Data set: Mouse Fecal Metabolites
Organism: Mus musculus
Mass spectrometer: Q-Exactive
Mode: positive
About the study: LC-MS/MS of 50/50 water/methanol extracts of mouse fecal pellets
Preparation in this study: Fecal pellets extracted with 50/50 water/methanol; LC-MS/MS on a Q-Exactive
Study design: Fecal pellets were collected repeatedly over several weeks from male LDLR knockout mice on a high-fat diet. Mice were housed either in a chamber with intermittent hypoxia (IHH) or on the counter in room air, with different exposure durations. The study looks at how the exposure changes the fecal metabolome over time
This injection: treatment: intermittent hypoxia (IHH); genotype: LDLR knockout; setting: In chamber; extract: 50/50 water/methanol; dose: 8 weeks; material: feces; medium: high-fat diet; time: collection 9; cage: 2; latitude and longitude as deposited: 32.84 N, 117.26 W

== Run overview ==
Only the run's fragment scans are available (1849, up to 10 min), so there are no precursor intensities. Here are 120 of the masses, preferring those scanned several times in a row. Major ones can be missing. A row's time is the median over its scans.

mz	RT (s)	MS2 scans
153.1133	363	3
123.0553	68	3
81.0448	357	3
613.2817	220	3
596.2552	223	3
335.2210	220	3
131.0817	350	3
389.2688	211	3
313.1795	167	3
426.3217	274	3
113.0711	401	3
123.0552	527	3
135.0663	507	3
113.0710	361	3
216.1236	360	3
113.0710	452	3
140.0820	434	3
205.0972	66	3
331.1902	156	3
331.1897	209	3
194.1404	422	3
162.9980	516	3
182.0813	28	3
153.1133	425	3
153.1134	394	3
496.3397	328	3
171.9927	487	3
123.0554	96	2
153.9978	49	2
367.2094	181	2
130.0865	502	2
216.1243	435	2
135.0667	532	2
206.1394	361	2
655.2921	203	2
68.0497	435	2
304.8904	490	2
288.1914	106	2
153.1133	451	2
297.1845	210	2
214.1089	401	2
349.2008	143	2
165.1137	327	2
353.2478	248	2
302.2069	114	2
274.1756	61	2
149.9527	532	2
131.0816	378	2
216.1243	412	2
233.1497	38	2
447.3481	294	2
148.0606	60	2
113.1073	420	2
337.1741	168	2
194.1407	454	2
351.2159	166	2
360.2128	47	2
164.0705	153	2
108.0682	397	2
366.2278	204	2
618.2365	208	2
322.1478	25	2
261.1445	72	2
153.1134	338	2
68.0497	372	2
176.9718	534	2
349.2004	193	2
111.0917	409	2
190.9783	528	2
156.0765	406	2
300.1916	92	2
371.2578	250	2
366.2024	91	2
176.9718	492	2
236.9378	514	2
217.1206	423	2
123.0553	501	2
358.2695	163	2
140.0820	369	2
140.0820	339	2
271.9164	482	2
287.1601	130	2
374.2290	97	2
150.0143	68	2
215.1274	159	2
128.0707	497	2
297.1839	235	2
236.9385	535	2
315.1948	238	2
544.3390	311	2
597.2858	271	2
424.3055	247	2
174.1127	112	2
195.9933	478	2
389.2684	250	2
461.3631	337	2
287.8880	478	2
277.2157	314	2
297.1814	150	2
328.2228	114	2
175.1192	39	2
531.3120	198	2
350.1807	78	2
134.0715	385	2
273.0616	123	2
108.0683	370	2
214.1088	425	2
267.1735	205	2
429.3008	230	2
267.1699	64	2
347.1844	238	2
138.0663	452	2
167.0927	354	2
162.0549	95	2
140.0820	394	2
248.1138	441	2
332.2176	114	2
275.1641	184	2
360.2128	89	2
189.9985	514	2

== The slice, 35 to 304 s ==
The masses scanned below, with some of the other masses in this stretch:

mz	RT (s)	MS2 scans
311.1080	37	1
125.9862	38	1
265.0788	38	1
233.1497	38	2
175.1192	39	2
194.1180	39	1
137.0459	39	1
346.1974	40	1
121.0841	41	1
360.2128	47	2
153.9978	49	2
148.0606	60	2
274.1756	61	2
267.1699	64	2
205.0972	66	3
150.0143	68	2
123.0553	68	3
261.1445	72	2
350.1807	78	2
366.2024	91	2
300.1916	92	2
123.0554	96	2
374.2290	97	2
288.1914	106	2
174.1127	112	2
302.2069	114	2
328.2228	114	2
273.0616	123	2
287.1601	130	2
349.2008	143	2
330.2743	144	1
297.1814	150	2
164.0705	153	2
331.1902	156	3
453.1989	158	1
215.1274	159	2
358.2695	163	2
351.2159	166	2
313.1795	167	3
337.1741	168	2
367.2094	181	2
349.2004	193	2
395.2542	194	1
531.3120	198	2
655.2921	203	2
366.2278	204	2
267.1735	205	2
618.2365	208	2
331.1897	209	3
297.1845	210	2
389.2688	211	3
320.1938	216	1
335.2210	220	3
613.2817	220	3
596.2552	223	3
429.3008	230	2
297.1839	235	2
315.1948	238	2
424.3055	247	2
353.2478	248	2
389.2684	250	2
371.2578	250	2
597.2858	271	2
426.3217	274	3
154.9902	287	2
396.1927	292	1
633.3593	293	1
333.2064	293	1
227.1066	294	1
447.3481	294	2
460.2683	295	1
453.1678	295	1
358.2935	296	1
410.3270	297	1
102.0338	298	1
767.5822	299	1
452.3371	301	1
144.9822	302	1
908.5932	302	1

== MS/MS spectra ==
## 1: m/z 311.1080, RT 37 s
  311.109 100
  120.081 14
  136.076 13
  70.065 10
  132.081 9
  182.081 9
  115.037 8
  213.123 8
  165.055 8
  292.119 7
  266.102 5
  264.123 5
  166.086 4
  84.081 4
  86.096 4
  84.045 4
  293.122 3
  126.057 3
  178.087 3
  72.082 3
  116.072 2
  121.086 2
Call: By mass alone: 132.081 C9H10N+, 120.081 C8H10N+, 86.096 C5H12N+, 84.081 C5H10N+, 84.045 C4H6NO+, 72.082 C4H10N+, 70.065 C4H8N+.

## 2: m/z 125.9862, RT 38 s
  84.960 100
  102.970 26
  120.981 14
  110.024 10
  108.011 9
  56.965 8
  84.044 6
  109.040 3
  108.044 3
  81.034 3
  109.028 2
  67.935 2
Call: Likely calcium adduct ion: CaC3H4NO2+.

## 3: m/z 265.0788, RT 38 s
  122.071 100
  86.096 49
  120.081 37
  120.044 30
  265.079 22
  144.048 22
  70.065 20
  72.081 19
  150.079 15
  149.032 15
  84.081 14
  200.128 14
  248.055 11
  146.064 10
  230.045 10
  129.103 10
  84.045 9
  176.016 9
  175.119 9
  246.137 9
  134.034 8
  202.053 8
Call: Ion formula C10H14N2NaO5+; adduct and structure open.
Peak formulas, by exact mass: 265.079 precursor; 150.079 C8H10N2O+•; 149.032 C5H6N2NaO2+ (C5H8O3 lost); 129.103 C6H13N2O+ (C4HNaO4 lost); 120.081 C8H10N+ (C2H4NNaO5 lost); 120.044 C7H6NO+ (C3H8NNaO4 lost); 86.096 C5H12N+ (C5H2NNaO5 lost); 84.081 C5H10N+ (C5H4NNaO5 lost); 84.045 C4H6NO+ (C6H8NNaO4 lost); 72.081 C4H10N+ (C6H4NNaO5 lost); 70.065 C4H8N+ (C6H6NNaO5 lost)

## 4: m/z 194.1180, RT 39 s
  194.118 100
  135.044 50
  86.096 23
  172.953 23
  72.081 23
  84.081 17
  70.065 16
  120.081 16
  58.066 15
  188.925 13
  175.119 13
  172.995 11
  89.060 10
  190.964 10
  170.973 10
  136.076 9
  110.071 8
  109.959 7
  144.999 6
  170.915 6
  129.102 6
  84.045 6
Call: Likely formula C11H15NO2 ([M+H]+, ion C11H16NO2+).
Peak formulas, by exact mass: 194.118 precursor; 136.076 C8H10NO+ (C3H6O lost); 135.044 C8H7O2+ (C3H9N lost); 120.081 C8H10N+ (C3H6O2 lost); 86.096 C5H12N+ (C6H4O2 lost); 84.081 C5H10N+ (C6H6O2 lost); 84.045 C4H6NO+ (C7H10O lost); 72.081 C4H10N+ (C7H6O2 lost); 70.065 C4H8N+ (C7H8O2 lost); 58.066 C3H8N+ (C8H8O2 lost)

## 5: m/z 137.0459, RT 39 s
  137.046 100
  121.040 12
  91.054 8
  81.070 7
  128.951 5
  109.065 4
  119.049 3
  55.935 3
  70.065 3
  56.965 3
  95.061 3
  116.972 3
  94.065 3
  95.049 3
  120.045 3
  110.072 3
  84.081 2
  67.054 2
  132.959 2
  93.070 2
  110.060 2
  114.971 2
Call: Likely formula C5H4N4O ([M+H]+, ion C5H5N4O+).

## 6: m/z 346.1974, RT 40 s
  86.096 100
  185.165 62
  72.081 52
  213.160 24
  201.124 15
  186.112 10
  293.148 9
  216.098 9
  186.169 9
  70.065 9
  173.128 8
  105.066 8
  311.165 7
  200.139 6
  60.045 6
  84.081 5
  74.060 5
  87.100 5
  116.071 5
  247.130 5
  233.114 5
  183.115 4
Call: Likely formula C15H27N3O6 ([M+H]+, ion C15H28N3O6+). Likely class: Polypeptides.
Possible structures for C15H27N3O6 [M+H]+ (probability): Val-Leu-Asp, CC(C)CC(NC(=O)C(N)C(C)C)C(=O)NC(CC(=O)O)C(=O)O: 0.11; Val-Ile-Asp, CCC(C)C(NC(=O)C(N)C(C)C)C(=O)NC(CC(=O)O)C(=O)O: 0.05; Leu-Val-Asp, CC(C)CC(N)C(=O)NC(C(=O)NC(CC(=O)O)C(=O)O)C(C)C: 0.03; something else: 0.81
Peak formulas, by exact mass: 247.130 C10H19N2O5+ (C5H9NO lost); 233.114 C9H17N2O5+ (C6H11NO lost); 216.098 C8H14N3O4+ (C7H14O2 lost); 213.160 C11H21N2O2+ (C4H7NO4 lost); 201.124 C9H17N2O3+ (C6H11NO3 lost); 200.139 C9H18N3O2+ (C6H10O4 lost); 186.112 C9H16NO3+ (C6H12N2O3 lost); 185.165 C10H21N2O+ (C5H7NO5 lost); 173.128 C8H17N2O2+ (C7H11NO4 lost); 116.071 C5H10NO2+; 105.066 C3H9N2O2+; 86.096 C5H12N+; 84.081 C5H10N+; 74.060 C3H8NO+; 72.081 C4H10N+; 70.065 C4H8N+; 60.045 C2H6NO+

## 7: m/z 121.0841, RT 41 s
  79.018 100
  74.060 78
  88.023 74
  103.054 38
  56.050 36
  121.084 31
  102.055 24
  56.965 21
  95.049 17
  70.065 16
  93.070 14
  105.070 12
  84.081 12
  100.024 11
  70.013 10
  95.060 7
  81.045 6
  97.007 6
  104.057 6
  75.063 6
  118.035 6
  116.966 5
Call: Ion formula C8H10N+; adduct and structure open. What was isolated is the M+1 isotope of that ion.

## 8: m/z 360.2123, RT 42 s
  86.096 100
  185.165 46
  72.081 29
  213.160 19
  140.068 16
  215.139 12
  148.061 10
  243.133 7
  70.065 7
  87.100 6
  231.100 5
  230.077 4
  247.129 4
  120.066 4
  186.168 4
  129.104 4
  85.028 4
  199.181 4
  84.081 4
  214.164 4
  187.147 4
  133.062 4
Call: [M+H]+ of C16H29N3O6; a weak lead is Leu-Val-Glu, CC(C)CC(N)C(=O)NC(C(=O)NC(CCC(=O)O)C(=O)O)C(C)C or something close to it. Likely class: Polypeptides.
Possible structures for C16H29N3O6 [M+H]+ (probability): Leu-Val-Glu, CC(C)CC(N)C(=O)NC(C(=O)NC(CCC(=O)O)C(=O)O)C(C)C: 0.08; Val-Leu-Glu, CC(C)CC(NC(=O)C(N)C(C)C)C(=O)NC(CCC(=O)O)C(=O)O: 0.06; something else: 0.86
Peak formulas, by exact mass: 247.129 C10H19N2O5+ (C6H11NO lost); 243.133 C11H19N2O4+ (C5H11NO2 lost); 231.100 C14H15O3+; 230.077 C8H12N3O5+ (C8H18O lost); 215.139 C10H19N2O3+ (C6H11NO3 lost); 213.160 C11H21N2O2+ (C5H9NO4 lost); 199.181 C11H23N2O+ (C5H7NO5 lost); 185.165 C10H21N2O+ (C6H9NO5 lost); 148.061 C5H10NO4+; 120.066 C4H10NO3+; 86.096 C5H12N+; 85.028 C4H5O2+; 84.081 C5H10N+; 72.081 C4H10N+; 70.065 C4H8N+

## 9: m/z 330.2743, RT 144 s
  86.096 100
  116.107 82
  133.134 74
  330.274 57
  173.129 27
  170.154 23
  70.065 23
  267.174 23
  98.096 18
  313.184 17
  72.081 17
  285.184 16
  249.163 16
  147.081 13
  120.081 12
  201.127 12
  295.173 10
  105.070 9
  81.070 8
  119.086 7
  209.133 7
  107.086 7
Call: Likely formula C17H35N3O3 ([M+H]+, ion C17H36N3O3+).
Peak formulas, by exact mass: 330.274 precursor; 173.129 C8H17N2O2+ (C9H19NO lost); 170.154 C10H20NO+ (C7H16N2O2 lost); 147.081 C10H11O+; 133.134 C6H17N2O+ (C11H19NO2 lost); 120.081 C8H10N+; 119.086 C9H11+; 116.107 C6H14NO+; 107.086 C8H11+; 105.070 C8H9+; 98.096 C6H12N+; 86.096 C5H12N+; 81.070 C6H9+; 72.081 C4H10N+; 70.065 C4H8N+

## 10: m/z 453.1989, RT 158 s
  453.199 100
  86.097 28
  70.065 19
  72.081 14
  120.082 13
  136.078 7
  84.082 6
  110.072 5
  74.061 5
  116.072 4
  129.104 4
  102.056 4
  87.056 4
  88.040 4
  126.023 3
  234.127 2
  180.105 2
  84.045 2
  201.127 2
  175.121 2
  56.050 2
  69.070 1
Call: By mass alone: 102.056 C4H8NO2+, 88.040 C3H6NO2+, 87.056 C3H7N2O+, 86.097 C5H12N+, 84.082 C5H10N+, 84.045 C4H6NO+, 74.061 C3H8NO+, 72.081 C4H10N+, 70.065 C4H8N+, 69.070 C5H9+, 56.050 C3H6N+.

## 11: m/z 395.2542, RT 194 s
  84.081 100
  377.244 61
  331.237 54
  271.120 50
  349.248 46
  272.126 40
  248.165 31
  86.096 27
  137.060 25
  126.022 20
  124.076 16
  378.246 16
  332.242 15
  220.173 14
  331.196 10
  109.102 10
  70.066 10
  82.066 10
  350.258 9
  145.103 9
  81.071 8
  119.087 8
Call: Likely formula C21H34N2O5 ([M+H]+, ion C21H35N2O5+).
Peak formulas, by exact mass: 377.244 C21H33N2O4+ (H2O lost); 349.248 C20H33N2O3+ (CH2O2 lost); 331.237 C20H31N2O2+ (CH2O2 + H2O lost); 248.165 C15H22NO2+ (C6H13NO3 lost); 137.060 C8H9O2+; 124.076 C7H10NO+; 86.096 C5H12N+; 84.081 C5H10N+; 82.066 C5H8N+; 81.071 C6H9+; 70.066 C4H8N+

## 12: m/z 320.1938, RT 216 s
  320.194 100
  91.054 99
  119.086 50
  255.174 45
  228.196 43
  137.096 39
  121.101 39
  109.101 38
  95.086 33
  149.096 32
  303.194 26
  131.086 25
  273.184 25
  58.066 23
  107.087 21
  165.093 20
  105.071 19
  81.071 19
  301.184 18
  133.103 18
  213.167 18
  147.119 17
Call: By mass alone: 121.101 C9H13+, 119.086 C9H11+, 109.101 C8H13+, 105.071 C8H9+, 95.086 C7H11+, 91.054 C7H7+, 81.071 C6H9+, 58.066 C3H8N+.

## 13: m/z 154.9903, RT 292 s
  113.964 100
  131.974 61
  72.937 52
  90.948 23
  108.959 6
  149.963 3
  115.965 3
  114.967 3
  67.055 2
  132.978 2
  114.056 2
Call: Reads as inorganic or metal-containing ion.

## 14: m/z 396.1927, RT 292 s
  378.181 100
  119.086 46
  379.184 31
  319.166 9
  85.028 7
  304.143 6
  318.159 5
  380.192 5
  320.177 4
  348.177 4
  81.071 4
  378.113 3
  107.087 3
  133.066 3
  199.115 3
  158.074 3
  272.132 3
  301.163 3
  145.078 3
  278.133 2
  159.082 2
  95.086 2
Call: Best ion formula, uncertain: C22H26N3O4+.
Peak formulas, by exact mass: 378.181 C22H24N3O3+ (H2O lost); 319.166 C17H23N2O4+ (C5H3N lost); 318.159 C20H20N3O+ (C2H6O3 lost); 304.143 C19H18N3O+ (C3H8O3 lost); 119.086 C9H11+; 85.028 C4H5O2+

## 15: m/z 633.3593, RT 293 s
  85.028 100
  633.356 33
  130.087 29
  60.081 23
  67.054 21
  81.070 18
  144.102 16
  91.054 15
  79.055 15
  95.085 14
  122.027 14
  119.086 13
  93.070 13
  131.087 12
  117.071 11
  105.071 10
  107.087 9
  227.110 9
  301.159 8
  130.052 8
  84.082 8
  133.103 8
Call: By mass alone: 119.086 C9H11+, 105.071 C8H9+, 95.085 C7H11+, 93.070 C7H9+, 91.054 C7H7+, 85.028 C4H5O2+, 84.082 C5H10N+, 81.070 C6H9+, 79.055 C6H7+, 67.054 C5H7+, 60.081 C3H10N+.

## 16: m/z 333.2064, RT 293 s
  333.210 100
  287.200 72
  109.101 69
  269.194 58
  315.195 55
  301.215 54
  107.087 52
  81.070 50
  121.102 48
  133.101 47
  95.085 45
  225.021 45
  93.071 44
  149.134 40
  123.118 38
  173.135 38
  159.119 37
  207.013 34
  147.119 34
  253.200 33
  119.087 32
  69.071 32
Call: Neutral losses: H2O to 315.195, CH2O2 to 287.200. By mass alone: 133.101 C10H13+, 121.102 C9H13+, 109.101 C8H13+, 95.085 C7H11+, 93.071 C7H9+, 81.070 C6H9+, 69.071 C5H9+.

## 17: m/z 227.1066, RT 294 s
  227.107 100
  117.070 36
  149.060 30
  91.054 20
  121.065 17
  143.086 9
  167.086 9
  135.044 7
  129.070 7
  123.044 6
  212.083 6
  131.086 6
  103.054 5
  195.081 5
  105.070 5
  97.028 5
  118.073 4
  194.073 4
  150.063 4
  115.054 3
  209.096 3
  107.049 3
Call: Tentatively Pinosylvin methyl ether, COc1cc(O)cc(C=Cc2ccccc2)c1 (C15H14O2, [M+H]+). Likely class: Stilbenes.
Possible structures for C15H14O2 [M+H]+ (probability): Pinosylvin methyl ether, COc1cc(O)cc(C=Cc2ccccc2)c1: 0.65; C=C1C(OC)=CC(=O)C1C=Cc1ccccc1: 0.04; 5-methoxy-2-[(E)-2-phenylethenyl]phenol, COc1ccc(C=Cc2ccccc2)c(O)c1: 0.03; something else: 0.28
Peak formulas, by exact mass: 227.107 precursor; 212.083 C14H12O2+•; 209.096 C15H13O+ (H2O lost); 195.081 C14H11O+ (CH4O lost); 194.073 C14H10O+•; 167.086 C13H11+ (C2H4O2 lost); 149.060 C9H9O2+ (C6H6 lost); 143.086 C11H11+ (C4H4O2 lost); 135.044 C8H7O2+ (C7H8 lost); 131.086 C10H11+ (C5H4O2 lost); 129.070 C10H9+ (C5H6O2 lost); 123.044 C7H7O2+ (C8H8 lost); 121.065 C8H9O+ (C7H6O lost); 117.070 C9H9+ (C6H6O2 lost); 115.054 C9H7+ (C6H8O2 lost); 107.049 C7H7O+ (C8H8O lost); 105.070 C8H9+ (C7H6O2 lost); 103.054 C8H7+ (C7H8O2 lost); 97.028 C5H5O2+ (C10H10 lost); 91.054 C7H7+ (C8H8O2 lost)

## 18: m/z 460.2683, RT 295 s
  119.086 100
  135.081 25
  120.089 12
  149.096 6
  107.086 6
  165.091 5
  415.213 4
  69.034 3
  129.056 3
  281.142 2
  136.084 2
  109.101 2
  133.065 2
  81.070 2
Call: By mass alone: 119.086 C9H11+, 107.086 C8H11+. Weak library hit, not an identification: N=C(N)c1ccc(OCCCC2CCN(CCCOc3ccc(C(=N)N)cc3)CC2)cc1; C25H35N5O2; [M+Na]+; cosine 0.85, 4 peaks.

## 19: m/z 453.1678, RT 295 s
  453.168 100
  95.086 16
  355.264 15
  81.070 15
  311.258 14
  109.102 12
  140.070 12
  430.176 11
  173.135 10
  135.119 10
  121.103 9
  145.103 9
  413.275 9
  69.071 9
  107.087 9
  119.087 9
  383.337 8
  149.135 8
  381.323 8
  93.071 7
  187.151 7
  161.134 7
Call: By mass alone: 95.086 C7H11+, 93.071 C7H9+, 81.070 C6H9+, 69.071 C5H9+.

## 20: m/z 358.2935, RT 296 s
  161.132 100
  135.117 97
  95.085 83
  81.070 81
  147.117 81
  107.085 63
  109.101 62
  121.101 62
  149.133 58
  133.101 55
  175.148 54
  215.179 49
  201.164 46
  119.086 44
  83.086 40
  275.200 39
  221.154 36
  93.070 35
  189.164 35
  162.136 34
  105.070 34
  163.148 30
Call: Ion formula C20H40NO4+; adduct and structure open. Likely class: Fatty Acyls. A better scan would help confirm this.
Peak formulas, by exact mass: 189.164 C14H21+; 175.148 C13H19+; 163.148 C12H19+; 161.132 C12H17+; 149.133 C11H17+; 147.117 C11H15+; 135.117 C10H15+; 133.101 C10H13+; 121.101 C9H13+; 119.086 C9H11+; 109.101 C8H13+; 107.085 C8H11+; 105.070 C8H9+; 95.085 C7H11+; 93.070 C7H9+; 83.086 C6H11+; 81.070 C6H9+

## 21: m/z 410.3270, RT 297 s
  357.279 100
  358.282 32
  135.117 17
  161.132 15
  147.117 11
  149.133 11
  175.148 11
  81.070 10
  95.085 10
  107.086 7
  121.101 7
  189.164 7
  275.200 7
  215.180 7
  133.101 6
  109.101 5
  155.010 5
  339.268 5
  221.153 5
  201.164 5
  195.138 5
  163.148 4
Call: [M+NH4]+ of C24H40O4; probably Deoxycholic acid, CC(CCC(=O)O)C1CCC2C3CCC4CC(O)CCC4(C)C3CC(O)C12C or a near isomer. Likely class: Steroids and steroid derivatives.
Possible structures for C24H40O4 [M+NH4]+ (probability): Deoxycholic acid, CC(CCC(=O)O)C1CCC2C3CCC4CC(O)CCC4(C)C3CC(O)C12C: 0.41; Hyodeoxycholic acid, CC(CCC(=O)O)C1CCC2C3CC(O)C4CC(O)CCC4(C)C3CCC12C: 0.08; ChenoDeoxyCholic acid, CC(CCC(=O)O)C1CCC2C3C(O)CC4CC(O)CCC4(C)C3CCC12C: 0.08; CC(CCC(=O)O)C1CCC2C3CCC4CC(O)CCC4(C)C3C(O)CC12C: 0.04; 11beta,12beta-Dihydroxy-5beta-cholan-24-oic Acid, CC(CCC(=O)O)C1CCC2C3CCC4CCCCC4(C)C3C(O)C(O)C12C: 0.04; something else: 0.35
Peak formulas, by exact mass: 357.279 C24H37O2+ (2 H2O + NH3 lost); 339.268 C24H35O+; 221.153 C14H21O2+ (C10H23NO2 lost); 215.180 C16H23+; 201.164 C15H21+; 195.138 C12H19O2+; 189.164 C14H21+; 175.148 C13H19+; 163.148 C12H19+; 161.132 C12H17+; 149.133 C11H17+; 147.117 C11H15+; 135.117 C10H15+; 133.101 C10H13+; 121.101 C9H13+; 109.101 C8H13+; 107.086 C8H11+; 95.085 C7H11+; 81.070 C6H9+

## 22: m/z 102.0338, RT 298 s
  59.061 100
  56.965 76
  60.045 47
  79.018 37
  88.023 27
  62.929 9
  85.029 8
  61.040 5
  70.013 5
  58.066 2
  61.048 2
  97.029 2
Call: Not annotated.

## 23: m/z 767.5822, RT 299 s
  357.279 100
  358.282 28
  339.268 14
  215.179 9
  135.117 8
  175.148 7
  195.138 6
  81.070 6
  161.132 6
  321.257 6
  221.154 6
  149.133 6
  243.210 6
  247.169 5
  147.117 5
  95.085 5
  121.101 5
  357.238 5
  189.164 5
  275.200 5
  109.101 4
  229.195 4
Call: [M+H]+ of C48H78O7; a weak lead is CC(CCC(=O)OC1CCC2(C)C(CCC3C2CC(O)C2(C)C(C(C)CCC(=O)O)CCC32)C1)C1CCC2C3CCC4CC(O)CCC4(C)C3CC(O)C12C or something close to it. Likely class: Steroids and steroid derivatives.
Peak formulas, by exact mass: 357.279 C24H37O2+; 339.268 C24H35O+; 321.257 C24H33+; 275.200 C18H27O2+; 247.169 C16H23O2+; 243.210 C18H27+; 229.195 C17H25+; 221.154 C14H21O2+; 215.179 C16H23+; 195.138 C12H19O2+; 189.164 C14H21+; 175.148 C13H19+; 161.132 C12H17+; 149.133 C11H17+; 147.117 C11H15+; 135.117 C10H15+; 121.101 C9H13+; 109.101 C8H13+; 95.085 C7H11+; 81.070 C6H9+

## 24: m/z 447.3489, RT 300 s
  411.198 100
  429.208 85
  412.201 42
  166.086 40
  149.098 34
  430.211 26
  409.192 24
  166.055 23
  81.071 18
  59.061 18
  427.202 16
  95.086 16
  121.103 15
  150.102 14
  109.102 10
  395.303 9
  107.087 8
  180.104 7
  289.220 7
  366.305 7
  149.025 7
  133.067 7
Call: By mass alone: 109.102 C8H13+, 107.087 C8H11+, 95.086 C7H11+, 81.071 C6H9+, 59.061 C2H7N2+.

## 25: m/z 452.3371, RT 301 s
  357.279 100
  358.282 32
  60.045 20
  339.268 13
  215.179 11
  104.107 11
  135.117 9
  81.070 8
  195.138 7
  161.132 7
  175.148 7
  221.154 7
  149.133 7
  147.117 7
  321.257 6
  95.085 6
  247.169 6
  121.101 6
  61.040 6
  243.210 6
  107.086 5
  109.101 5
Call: Likely formula C26H42O5 ([M+NH4]+, ion C26H46NO5+). Likely class: Steroids and steroid derivatives.
Possible structures for C26H42O5 [M+NH4]+ (probability): CC(=O)OC1CC2CC(O)CCC2(C)C2CCC3(C)C(C(C)CCC(=O)O)CCC3C12: 0.11; CC(=O)OC1CCC2(C)C(CCC3C2CC(O)C2(C)C(C(C)CCC(=O)O)CCC32)C1: 0.10; CC(=O)OC1CCC2(C)C(C1)CC(O)C1C2CCC2(C)C(C(C)CCC(=O)O)CCC12: 0.09; CC(=O)OC1CC2C(CCC3CC(O)CCC32C)C2CCC(C(C)CCC(=O)O)C12C: 0.05; something else: 0.65
Peak formulas, by exact mass: 357.279 C24H37O2+; 339.268 C24H35O+; 321.257 C24H33+; 247.169 C16H23O2+; 243.210 C18H27+; 221.154 C14H21O2+; 215.179 C16H23+; 195.138 C12H19O2+; 175.148 C13H19+; 161.132 C12H17+; 149.133 C11H17+; 147.117 C11H15+; 135.117 C10H15+; 121.101 C9H13+; 109.101 C8H13+; 107.086 C8H11+; 95.085 C7H11+; 81.070 C6H9+

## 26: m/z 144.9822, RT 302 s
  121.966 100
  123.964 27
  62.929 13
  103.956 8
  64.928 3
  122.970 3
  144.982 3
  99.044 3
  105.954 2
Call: Reads as inorganic or metal-containing ion.

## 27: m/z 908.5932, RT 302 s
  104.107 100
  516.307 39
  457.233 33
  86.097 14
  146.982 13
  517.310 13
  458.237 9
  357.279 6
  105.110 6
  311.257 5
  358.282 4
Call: Best ion formula, uncertain: C52H82N3O10+. Another ion of the same compound would help confirm this.
Peak formulas, by exact mass: 516.307 C28H42N3O6+; 457.233 C25H33N2O6+; 357.279 C24H37O2+; 311.257 C19H35O3+; 104.107 C5H14NO+; 86.097 C5H12N+

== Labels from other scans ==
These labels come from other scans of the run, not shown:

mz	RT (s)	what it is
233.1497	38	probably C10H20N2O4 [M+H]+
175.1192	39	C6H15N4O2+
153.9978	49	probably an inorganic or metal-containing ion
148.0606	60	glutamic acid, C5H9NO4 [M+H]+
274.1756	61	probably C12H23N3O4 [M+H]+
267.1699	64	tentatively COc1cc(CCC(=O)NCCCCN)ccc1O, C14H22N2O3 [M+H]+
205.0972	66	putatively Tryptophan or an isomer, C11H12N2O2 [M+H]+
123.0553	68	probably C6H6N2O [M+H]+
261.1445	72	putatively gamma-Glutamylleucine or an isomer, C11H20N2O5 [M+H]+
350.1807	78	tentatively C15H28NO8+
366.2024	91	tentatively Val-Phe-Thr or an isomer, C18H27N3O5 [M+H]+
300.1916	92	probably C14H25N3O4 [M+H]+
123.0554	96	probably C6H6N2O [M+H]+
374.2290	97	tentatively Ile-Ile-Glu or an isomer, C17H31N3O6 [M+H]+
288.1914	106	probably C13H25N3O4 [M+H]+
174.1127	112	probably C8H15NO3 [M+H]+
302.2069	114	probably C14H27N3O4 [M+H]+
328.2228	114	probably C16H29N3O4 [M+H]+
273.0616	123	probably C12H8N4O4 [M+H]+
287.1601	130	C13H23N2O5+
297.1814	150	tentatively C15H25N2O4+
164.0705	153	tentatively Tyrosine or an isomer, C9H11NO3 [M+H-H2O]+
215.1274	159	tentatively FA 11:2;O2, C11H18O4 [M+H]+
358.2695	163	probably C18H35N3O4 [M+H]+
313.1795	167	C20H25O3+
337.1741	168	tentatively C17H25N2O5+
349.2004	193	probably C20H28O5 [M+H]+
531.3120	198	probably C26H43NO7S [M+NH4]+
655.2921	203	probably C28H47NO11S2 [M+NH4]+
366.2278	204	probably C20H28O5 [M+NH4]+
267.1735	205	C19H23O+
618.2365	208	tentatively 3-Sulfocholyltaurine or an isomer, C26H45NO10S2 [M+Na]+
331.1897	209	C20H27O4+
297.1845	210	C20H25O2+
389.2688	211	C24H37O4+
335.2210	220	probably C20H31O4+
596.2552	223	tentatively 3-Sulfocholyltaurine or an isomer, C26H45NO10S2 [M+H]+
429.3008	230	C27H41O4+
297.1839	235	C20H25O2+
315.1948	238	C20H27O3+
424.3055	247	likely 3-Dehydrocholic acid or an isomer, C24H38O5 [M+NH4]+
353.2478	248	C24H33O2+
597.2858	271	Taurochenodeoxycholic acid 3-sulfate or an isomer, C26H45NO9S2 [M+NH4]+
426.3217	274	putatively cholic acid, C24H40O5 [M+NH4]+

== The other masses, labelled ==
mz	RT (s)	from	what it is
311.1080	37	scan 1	no label
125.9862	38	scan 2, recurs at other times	probably a calcium adduct ion (perhaps background, or a peak's tail)
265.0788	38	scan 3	C10H14N2NaO5+
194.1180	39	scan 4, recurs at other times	probably C11H15NO2 [M+H]+ (perhaps background, or a peak's tail)
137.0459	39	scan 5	probably C5H4N4O [M+H]+
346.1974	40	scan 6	probably C15H27N3O6 [M+H]+
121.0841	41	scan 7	perhaps an isotope peak of C8H10N+
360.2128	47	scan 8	tentatively Leu-Val-Glu or an isomer, C16H29N3O6 [M+H]+
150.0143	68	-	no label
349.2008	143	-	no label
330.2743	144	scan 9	probably C17H35N3O3 [M+H]+
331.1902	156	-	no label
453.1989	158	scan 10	no label
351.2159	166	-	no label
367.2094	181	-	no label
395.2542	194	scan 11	probably C21H34N2O5 [M+H]+
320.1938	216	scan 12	no label
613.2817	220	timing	probably [M+NH4]+ of the molecule that gives 596.2552 (tentatively 3-Sulfocholyltaurine or an isomer)
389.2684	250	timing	probably [M+H-H2O]+ of the molecule that gives 424.3055 (likely 3-Dehydrocholic acid or an isomer)
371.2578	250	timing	probably [M+H-2H2O]+ of the molecule that gives 424.3055 (likely 3-Dehydrocholic acid or an isomer)
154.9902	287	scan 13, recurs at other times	probably an inorganic or metal-containing ion (perhaps background, or a peak's tail)
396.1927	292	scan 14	tentatively C22H26N3O4+
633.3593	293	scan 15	no label
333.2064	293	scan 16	no label
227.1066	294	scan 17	tentatively Pinosylvin methyl ether, C15H14O2 [M+H]+
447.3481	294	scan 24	no label
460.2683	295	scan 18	no label
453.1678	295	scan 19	no label
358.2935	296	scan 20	probably C20H40NO4+
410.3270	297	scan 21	likely Deoxycholic acid or an isomer, C24H40O4 [M+NH4]+
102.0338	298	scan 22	no label
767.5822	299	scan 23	tentatively CC(CCC(=O)OC1CCC2(C)C(CCC3C2CC(O)C2(C)C(C(C)CCC(=O)O)CCC32)C1)C1CCC2C3CCC4CC(O)CCC4(C)C3CC(O)C12C or an isomer, C48H78O7 [M+H]+
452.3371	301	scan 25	probably C26H42O5 [M+NH4]+
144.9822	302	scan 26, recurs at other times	probably an inorganic or metal-containing ion (perhaps background, or a peak's tail)
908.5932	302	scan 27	tentatively C52H82N3O10+

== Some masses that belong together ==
- At 223 s, 2 masses probably come from one molecule, tentatively 3-Sulfocholyltaurine or an isomer (C26H45NO10S2): 596.2552 [M+H]+ and 613.2817 [M+NH4]+.
- At 247 s, 3 masses probably come from one molecule, likely 3-Dehydrocholic acid or an isomer (C24H38O5): 424.3055 [M+NH4]+, 389.2684 [M+H-H2O]+ and 371.2578 [M+H-2H2O]+.